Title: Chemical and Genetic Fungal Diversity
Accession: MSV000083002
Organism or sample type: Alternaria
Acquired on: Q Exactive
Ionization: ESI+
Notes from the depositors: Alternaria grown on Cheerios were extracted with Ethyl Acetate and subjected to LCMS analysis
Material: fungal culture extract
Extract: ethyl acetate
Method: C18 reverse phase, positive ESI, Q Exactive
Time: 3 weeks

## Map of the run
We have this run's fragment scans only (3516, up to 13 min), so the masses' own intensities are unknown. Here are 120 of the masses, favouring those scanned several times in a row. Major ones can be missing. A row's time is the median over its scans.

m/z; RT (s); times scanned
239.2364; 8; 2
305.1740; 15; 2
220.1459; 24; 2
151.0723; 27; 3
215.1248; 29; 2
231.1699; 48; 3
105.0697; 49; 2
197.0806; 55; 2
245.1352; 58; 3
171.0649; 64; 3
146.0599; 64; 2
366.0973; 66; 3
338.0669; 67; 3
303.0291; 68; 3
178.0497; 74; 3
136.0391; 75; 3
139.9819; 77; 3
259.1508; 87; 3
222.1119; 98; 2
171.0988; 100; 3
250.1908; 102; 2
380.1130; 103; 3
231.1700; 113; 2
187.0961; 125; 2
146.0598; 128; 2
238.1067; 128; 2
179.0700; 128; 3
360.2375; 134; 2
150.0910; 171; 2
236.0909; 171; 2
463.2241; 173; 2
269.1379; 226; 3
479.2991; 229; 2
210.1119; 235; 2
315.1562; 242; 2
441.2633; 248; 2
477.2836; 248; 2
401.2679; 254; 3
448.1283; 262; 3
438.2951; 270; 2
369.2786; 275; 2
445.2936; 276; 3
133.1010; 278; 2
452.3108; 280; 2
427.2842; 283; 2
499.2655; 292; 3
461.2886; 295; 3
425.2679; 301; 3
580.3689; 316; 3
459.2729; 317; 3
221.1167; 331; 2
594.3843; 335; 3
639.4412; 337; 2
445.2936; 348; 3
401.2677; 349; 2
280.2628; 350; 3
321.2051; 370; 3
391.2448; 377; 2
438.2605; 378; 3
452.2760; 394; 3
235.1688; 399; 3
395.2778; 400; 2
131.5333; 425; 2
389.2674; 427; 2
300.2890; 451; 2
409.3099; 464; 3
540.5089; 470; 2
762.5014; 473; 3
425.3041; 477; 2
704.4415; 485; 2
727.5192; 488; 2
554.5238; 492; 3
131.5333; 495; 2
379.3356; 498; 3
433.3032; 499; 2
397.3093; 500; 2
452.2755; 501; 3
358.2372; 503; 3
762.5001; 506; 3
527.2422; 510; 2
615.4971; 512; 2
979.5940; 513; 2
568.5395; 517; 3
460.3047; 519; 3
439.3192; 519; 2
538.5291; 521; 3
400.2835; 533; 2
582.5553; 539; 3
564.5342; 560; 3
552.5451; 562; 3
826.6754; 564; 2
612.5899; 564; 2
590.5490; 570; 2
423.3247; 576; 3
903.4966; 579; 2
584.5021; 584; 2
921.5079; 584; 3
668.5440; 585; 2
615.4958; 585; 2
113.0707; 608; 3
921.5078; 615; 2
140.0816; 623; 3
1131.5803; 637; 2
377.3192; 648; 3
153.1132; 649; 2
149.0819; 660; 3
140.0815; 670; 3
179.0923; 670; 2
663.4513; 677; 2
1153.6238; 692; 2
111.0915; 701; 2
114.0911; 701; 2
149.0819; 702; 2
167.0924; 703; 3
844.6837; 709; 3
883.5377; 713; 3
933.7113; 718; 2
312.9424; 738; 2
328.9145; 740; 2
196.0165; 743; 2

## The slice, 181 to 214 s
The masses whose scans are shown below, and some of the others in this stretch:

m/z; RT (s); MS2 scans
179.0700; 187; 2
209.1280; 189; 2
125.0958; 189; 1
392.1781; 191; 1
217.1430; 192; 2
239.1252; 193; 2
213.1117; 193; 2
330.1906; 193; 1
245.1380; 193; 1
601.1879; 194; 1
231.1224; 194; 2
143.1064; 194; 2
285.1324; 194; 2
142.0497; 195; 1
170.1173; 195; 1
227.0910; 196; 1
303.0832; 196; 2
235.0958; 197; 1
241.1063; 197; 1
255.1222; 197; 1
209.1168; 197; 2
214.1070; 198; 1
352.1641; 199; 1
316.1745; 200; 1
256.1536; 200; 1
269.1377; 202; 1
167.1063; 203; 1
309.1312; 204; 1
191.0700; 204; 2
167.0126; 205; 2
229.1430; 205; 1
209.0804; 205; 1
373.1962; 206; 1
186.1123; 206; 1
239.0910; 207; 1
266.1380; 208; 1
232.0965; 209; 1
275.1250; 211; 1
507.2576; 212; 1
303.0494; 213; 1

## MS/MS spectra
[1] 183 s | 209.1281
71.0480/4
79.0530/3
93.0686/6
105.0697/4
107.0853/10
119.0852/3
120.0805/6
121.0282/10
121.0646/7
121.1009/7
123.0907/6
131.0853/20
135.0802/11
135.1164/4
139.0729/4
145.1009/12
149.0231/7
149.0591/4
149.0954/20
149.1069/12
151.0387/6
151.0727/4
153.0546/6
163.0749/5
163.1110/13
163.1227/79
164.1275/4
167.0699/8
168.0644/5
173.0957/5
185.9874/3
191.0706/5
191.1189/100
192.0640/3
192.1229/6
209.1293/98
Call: The ion is C11H17N2O2+.
Peak assignments: 105.0697 = C8H9+ | 107.0853 = C8H11+ | 120.0805 = C8H10N+ | 121.0282 = C7H5O2+ | 121.0646 = C8H9O+ | 123.0907 = C7H11N2+ | 131.0853 = C10H11+ | 135.0802 = C9H11O+ | 149.0954 = C10H13O+ | 149.1069 = C9H13N2+ | 163.0749 = C10H11O2+ | 163.1227 = C10H15N2+ | 209.1293 = C11H17N2O2+ precursor

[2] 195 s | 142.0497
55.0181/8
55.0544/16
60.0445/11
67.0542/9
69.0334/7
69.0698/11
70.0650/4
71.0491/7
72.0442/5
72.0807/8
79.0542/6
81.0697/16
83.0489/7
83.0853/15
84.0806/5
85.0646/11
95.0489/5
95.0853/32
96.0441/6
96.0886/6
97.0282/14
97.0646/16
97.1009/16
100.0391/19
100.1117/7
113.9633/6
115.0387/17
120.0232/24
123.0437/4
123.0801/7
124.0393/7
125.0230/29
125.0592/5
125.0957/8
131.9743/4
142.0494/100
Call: Best ion formula, uncertain: C6H8NO3+. This scan alone may not settle the call.

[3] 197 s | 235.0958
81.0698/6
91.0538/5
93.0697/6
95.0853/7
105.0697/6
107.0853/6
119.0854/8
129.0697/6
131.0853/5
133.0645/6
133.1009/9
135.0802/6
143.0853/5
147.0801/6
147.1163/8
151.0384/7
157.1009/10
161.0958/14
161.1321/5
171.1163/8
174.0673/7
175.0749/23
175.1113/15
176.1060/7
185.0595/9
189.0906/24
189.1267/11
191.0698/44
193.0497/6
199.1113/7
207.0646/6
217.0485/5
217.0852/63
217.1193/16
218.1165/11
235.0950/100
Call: The ion is C13H15O4+.
Peak assignments: 81.0698 = C6H9+ | 91.0538 = C7H7+ | 93.0697 = C7H9+ | 95.0853 = C7H11+ | 105.0697 = C8H9+ | 107.0853 = C8H11+ | 119.0854 = C9H11+ | 129.0697 = C10H9+ | 131.0853 = C10H11+ | 133.0645 = C9H9O+ | 133.1009 = C10H13+ | 135.0802 = C9H11O+ | 143.0853 = C11H11+ | 147.0801 = C10H11O+ | 147.1163 = C11H15+ | 151.0384 = C8H7O3+ | 157.1009 = C12H13+ | 161.0958 = C11H13O+ | 174.0673 = C11H10O2+• | 175.0749 = C11H11O2+ | 185.0595 = C12H9O2+ | 189.0906 = C12H13O2+ | 191.0698 = C11H11O3+ | 193.0497 = C10H9O4+ | 207.0646 = C11H11O4+ | 217.0852 = C13H13O3+ | 235.0950 = C13H15O4+ precursor

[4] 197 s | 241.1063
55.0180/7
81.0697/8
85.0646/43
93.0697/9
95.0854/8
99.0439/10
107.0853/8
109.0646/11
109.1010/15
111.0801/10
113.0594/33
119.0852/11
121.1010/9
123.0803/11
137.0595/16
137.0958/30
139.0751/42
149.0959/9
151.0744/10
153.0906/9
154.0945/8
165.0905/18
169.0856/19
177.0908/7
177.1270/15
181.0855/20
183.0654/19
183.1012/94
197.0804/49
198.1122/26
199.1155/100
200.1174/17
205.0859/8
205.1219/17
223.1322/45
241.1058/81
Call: Likely formula C12H16O5 ([M+H]+, ion C12H17O5+).
Peak assignments: 55.0180 = C3H3O+ | 81.0697 = C6H9+ | 85.0646 = C5H9O+ | 93.0697 = C7H9+ | 95.0854 = C7H11+ | 99.0439 = C5H7O2+ | 107.0853 = C8H11+ | 109.0646 = C7H9O+ | 109.1010 = C8H13+ | 111.0801 = C7H11O+ | 113.0594 = C6H9O2+ | 119.0852 = C9H11+ | 123.0803 = C8H11O+ | 137.0595 = C8H9O2+ | 137.0958 = C9H13O+ | 139.0751 = C8H11O2+ | 149.0959 = C10H13O+ | 151.0744 = C9H11O2+ | 153.0906 = C9H13O2+ | 165.0905 = C10H13O2+ | 169.0856 = C9H13O3+ | 177.0908 = C11H13O2+ | 181.0855 = C10H13O3+ | 183.0654 = C9H11O4+ | 183.1012 = C10H15O3+ | 197.0804 = C10H13O4+ | 205.0859 = C12H13O3+ | 241.1058 = C12H17O5+ precursor

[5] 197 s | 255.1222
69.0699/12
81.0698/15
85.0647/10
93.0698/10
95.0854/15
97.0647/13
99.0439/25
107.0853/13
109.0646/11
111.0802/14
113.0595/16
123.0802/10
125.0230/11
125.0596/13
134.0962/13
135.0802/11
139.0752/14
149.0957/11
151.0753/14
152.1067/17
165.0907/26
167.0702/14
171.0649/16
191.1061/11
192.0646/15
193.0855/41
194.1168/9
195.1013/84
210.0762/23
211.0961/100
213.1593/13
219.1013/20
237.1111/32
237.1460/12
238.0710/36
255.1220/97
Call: Likely formula C13H18O5 ([M+H]+, ion C13H19O5+).
Peak assignments: 69.0699 = C5H9+ | 81.0698 = C6H9+ | 85.0647 = C5H9O+ | 93.0698 = C7H9+ | 95.0854 = C7H11+ | 97.0647 = C6H9O+ | 99.0439 = C5H7O2+ | 107.0853 = C8H11+ | 109.0646 = C7H9O+ | 111.0802 = C7H11O+ | 113.0595 = C6H9O2+ | 123.0802 = C8H11O+ | 125.0230 = C6H5O3+ | 125.0596 = C7H9O2+ | 135.0802 = C9H11O+ | 139.0752 = C8H11O2+ | 149.0957 = C10H13O+ | 151.0753 = C9H11O2+ | 165.0907 = C10H13O2+ | 167.0702 = C9H11O3+ | 171.0649 = C8H11O4+ | 191.1061 = C12H15O2+ | 193.0855 = C11H13O3+ | 195.1013 = C11H15O3+ | 211.0961 = C11H15O4+ | 219.1013 = C13H15O3+ | 237.1111 = C13H17O4+ | 255.1220 = C13H19O5+ precursor

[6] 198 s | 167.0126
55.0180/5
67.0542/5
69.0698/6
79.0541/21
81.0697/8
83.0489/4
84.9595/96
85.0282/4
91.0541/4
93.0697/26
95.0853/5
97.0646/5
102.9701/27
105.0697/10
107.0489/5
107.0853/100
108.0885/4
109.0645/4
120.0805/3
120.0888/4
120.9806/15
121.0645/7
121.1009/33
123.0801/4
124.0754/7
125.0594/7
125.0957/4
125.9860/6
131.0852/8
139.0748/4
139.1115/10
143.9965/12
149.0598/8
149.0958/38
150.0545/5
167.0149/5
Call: Reads as inorganic or metal-containing ion. This scan alone may not settle the call.

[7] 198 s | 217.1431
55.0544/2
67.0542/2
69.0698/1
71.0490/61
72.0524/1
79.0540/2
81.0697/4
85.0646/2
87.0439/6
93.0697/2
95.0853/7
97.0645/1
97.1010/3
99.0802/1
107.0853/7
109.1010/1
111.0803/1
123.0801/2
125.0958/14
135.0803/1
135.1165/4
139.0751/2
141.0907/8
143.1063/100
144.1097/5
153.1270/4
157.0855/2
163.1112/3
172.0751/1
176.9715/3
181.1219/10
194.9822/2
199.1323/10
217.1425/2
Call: Likely formula C11H20O4 ([M+H]+, ion C11H21O4+).
Peak assignments: 71.0490 = C4H7O+ | 81.0697 = C6H9+ | 87.0439 = C4H7O2+ | 95.0853 = C7H11+ | 107.0853 = C8H11+ | 125.0958 = C8H13O+ | 141.0907 = C8H13O2+ | 143.1063 = C8H15O2+ | 153.1270 = C10H17O+ | 181.1219 = C11H17O2+ | 199.1323 = C11H19O3+ | 217.1425 = C11H21O4+ precursor

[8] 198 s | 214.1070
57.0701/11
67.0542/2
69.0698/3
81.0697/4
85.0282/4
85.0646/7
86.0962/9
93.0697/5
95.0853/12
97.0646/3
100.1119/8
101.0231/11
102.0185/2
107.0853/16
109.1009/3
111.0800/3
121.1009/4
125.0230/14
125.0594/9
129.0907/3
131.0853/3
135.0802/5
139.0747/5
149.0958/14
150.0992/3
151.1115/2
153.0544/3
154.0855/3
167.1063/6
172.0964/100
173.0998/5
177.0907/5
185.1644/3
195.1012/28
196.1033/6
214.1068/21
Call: Likely formula C10H15NO4 ([M+H]+, ion C10H16NO4+).
Peak assignments: 57.0701 = C4H9+ | 85.0646 = C5H9O+ | 86.0962 = C5H12N+ | 93.0697 = C7H9+ | 95.0853 = C7H11+ | 100.1119 = C6H14N+ | 101.0231 = C4H5O3+ | 107.0853 = C8H11+ | 125.0230 = C6H5O3+ | 125.0594 = C7H9O2+ | 135.0802 = C9H11O+ | 139.0747 = C8H11O2+ | 172.0964 = C8H14NO3+ | 214.1068 = C10H16NO4+ precursor

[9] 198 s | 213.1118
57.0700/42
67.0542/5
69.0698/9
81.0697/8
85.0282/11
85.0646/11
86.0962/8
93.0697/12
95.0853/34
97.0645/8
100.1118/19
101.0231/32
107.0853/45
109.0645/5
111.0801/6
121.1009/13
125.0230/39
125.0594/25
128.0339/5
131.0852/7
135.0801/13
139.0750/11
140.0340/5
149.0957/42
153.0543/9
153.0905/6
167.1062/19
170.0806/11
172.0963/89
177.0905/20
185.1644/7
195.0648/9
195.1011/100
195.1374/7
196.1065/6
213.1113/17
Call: Likely formula C11H16O4 ([M+H]+, ion C11H17O4+).
Peak assignments: 57.0700 = C4H9+ | 67.0542 = C5H7+ | 69.0698 = C5H9+ | 81.0697 = C6H9+ | 85.0282 = C4H5O2+ | 85.0646 = C5H9O+ | 93.0697 = C7H9+ | 95.0853 = C7H11+ | 97.0645 = C6H9O+ | 101.0231 = C4H5O3+ | 107.0853 = C8H11+ | 109.0645 = C7H9O+ | 111.0801 = C7H11O+ | 125.0230 = C6H5O3+ | 125.0594 = C7H9O2+ | 131.0852 = C10H11+ | 135.0801 = C9H11O+ | 139.0750 = C8H11O2+ | 149.0957 = C10H13O+ | 153.0543 = C8H9O3+ | 153.0905 = C9H13O2+ | 167.1062 = C10H15O2+ | 177.0905 = C11H13O2+ | 195.1011 = C11H15O3+ | 213.1113 = C11H17O4+ precursor

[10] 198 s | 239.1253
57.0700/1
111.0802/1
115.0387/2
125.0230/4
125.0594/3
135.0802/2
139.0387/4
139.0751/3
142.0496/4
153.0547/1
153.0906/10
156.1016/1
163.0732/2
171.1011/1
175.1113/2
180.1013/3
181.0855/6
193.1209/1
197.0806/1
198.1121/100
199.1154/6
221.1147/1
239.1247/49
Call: Comes out with scan 7, and together they fit one molecule, C11H20O4, as [M+H]+ there and [M+Na]+ here. That would make the ion C11H20NaO4+.

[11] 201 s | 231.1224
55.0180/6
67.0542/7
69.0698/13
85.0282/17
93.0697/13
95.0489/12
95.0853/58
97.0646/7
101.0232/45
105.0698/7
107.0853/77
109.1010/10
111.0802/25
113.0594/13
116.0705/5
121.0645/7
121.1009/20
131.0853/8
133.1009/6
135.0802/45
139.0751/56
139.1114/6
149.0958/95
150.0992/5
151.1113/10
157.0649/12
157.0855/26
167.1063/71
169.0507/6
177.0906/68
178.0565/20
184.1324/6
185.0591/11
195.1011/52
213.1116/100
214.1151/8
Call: Likely formula C11H18O5 ([M+H]+, ion C11H19O5+).
Peak assignments: 55.0180 = C3H3O+ | 67.0542 = C5H7+ | 69.0698 = C5H9+ | 85.0282 = C4H5O2+ | 93.0697 = C7H9+ | 95.0489 = C6H7O+ | 95.0853 = C7H11+ | 97.0646 = C6H9O+ | 101.0232 = C4H5O3+ | 105.0698 = C8H9+ | 107.0853 = C8H11+ | 109.1010 = C8H13+ | 111.0802 = C7H11O+ | 113.0594 = C6H9O2+ | 121.0645 = C8H9O+ | 131.0853 = C10H11+ | 133.1009 = C10H13+ | 135.0802 = C9H11O+ | 139.0751 = C8H11O2+ | 139.1114 = C9H15O+ | 149.0958 = C10H13O+ | 151.1113 = C10H15O+ | 157.0855 = C8H13O3+ | 167.1063 = C10H15O2+ | 177.0906 = C11H13O2+ | 195.1011 = C11H15O3+ | 213.1116 = C11H17O4+

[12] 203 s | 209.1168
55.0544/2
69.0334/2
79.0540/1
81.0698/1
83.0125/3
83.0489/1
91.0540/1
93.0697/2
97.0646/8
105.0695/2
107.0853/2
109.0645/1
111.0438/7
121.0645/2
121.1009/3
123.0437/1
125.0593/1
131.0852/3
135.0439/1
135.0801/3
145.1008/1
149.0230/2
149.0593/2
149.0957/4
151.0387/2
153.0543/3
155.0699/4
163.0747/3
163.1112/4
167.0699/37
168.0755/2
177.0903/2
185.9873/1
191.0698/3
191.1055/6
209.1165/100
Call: The ion is C12H17O3+.
Peak assignments: 55.0544 = C4H7+ | 69.0334 = C4H5O+ | 83.0125 = C4H3O2+ | 93.0697 = C7H9+ | 97.0646 = C6H9O+ | 105.0695 = C8H9+ | 107.0853 = C8H11+ | 111.0438 = C6H7O2+ | 121.0645 = C8H9O+ | 131.0852 = C10H11+ | 135.0801 = C9H11O+ | 149.0593 = C9H9O2+ | 149.0957 = C10H13O+ | 151.0387 = C8H7O3+ | 153.0543 = C8H9O3+ | 155.0699 = C8H11O3+ | 163.0747 = C10H11O2+ | 163.1112 = C11H15O+ | 167.0699 = C9H11O3+ | 177.0903 = C11H13O2+ | 191.1055 = C12H15O2+ | 209.1165 = C12H17O3+ precursor

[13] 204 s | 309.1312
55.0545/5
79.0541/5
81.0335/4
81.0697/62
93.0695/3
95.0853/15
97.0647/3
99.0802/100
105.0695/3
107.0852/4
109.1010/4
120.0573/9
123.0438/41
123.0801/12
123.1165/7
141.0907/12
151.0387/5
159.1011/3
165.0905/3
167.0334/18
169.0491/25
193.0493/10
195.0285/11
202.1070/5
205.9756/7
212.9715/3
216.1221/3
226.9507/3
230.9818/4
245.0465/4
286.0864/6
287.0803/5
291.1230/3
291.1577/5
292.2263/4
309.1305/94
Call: Low-mass fragments fit 169.0491 C8H9O4+, 141.0907 C8H13O2+, 123.1165 C9H15+, 123.0801 C8H11O+, 123.0438 C7H7O2+, 99.0802 C6H11O+, 95.0853 C7H11+, 81.0697 C6H9+. No confident formula. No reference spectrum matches.

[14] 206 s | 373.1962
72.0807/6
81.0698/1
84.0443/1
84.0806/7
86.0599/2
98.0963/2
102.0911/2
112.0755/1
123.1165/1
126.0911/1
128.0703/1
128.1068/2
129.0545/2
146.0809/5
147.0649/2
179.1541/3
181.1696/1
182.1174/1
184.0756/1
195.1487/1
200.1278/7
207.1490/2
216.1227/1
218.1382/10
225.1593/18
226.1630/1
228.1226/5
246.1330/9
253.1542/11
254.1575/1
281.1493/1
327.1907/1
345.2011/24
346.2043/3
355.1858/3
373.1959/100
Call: Likely formula C17H28N2O7 ([M+H]+, ion C17H29N2O7+).
Peak assignments: 72.0807 = C4H10N+ | 84.0443 = C4H6NO+ | 84.0806 = C5H10N+ | 86.0599 = C4H8NO+ | 98.0963 = C6H12N+ | 102.0911 = C5H12NO+ | 112.0755 = C6H10NO+ | 126.0911 = C7H12NO+ | 128.0703 = C6H10NO2+ | 128.1068 = C7H14NO+ | 129.0545 = C6H9O3+ | 146.0809 = C6H12NO3+ | 147.0649 = C6H11O4+ | 179.1541 = C11H19N2+ | 181.1696 = C11H21N2+ | 200.1278 = C10H18NO3+ | 207.1490 = C12H19N2O+ | 218.1382 = C10H20NO4+ | 225.1593 = C12H21N2O2+ | 228.1226 = C11H18NO4+ | 246.1330 = C11H20NO5+ | 253.1542 = C13H21N2O3+ | 327.1907 = C16H27N2O5+ | 345.2011 = C16H29N2O6+ | 355.1858 = C17H27N2O6+ | 373.1959 = C17H29N2O7+ precursor

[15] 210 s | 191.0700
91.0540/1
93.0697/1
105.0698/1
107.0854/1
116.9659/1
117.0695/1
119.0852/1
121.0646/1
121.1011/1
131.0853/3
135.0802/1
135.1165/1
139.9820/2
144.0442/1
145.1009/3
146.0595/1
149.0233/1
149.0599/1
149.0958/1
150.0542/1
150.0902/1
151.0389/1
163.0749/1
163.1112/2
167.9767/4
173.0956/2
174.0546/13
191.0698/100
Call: Best ion formula, uncertain: C11H11O3+. This scan alone may not settle the call.

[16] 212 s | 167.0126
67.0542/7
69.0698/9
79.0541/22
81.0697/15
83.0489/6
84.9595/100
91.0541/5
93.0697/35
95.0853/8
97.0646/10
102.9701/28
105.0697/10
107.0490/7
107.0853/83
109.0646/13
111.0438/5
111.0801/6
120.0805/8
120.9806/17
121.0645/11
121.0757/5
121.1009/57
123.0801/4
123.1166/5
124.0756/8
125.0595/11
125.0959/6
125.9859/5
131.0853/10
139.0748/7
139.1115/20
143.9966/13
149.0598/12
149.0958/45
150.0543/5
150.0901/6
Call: Reads as inorganic or metal-containing ion. This scan alone may not settle the call.

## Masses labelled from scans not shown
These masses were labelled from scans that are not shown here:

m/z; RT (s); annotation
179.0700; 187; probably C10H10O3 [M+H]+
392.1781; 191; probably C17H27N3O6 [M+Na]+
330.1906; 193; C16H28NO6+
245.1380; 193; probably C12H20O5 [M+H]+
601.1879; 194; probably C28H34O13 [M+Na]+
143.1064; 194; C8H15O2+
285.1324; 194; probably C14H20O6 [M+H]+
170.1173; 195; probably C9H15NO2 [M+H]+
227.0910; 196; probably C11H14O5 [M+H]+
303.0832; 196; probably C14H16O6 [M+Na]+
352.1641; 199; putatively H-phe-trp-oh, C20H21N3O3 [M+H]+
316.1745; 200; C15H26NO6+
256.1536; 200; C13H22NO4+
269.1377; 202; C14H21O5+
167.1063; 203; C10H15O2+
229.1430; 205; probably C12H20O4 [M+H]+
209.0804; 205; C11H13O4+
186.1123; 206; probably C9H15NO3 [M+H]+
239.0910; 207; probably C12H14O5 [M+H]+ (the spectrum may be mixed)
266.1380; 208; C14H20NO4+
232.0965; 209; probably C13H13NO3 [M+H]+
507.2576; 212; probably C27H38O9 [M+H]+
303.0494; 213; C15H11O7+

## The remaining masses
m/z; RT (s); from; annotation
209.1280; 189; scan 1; C11H17N2O2+
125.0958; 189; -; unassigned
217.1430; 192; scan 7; probably C11H20O4 [M+H]+
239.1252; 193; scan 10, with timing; probably [M+Na]+ of the molecule that gives 217.1430 (C11H20O4)
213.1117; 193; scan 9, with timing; probably [M+H-H2O]+ of the molecule that gives 231.1224 (C11H18O5)
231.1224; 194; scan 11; probably C11H18O5 [M+H]+
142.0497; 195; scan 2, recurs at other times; tentatively C6H8NO3+ (perhaps background, or a peak's tail)
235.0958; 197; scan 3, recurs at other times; C13H15O4+ (perhaps background, or a peak's tail)
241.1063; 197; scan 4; probably C12H16O5 [M+H]+
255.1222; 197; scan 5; probably C13H18O5 [M+H]+
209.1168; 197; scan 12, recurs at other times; C12H17O3+ (perhaps background, or a peak's tail)
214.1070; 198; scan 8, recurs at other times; probably C10H15NO4 [M+H]+ (perhaps background, or a peak's tail)
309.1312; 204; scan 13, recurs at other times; unassigned (perhaps background, or a peak's tail)
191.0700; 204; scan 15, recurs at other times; tentatively C11H11O3+ (perhaps background, or a peak's tail)
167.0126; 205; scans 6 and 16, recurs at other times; probably an inorganic or metal-containing ion (perhaps background, or a peak's tail)
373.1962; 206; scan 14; probably C17H28N2O7 [M+H]+
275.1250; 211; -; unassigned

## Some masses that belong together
- At 192 s, 2 masses probably come from one molecule, C11H20O4: 217.1430 [M+H]+ and 239.1252 [M+Na]+.
- At 194 s, 2 masses probably come from one molecule, C11H18O5: 231.1224 [M+H]+ and 213.1117 [M+H-H2O]+.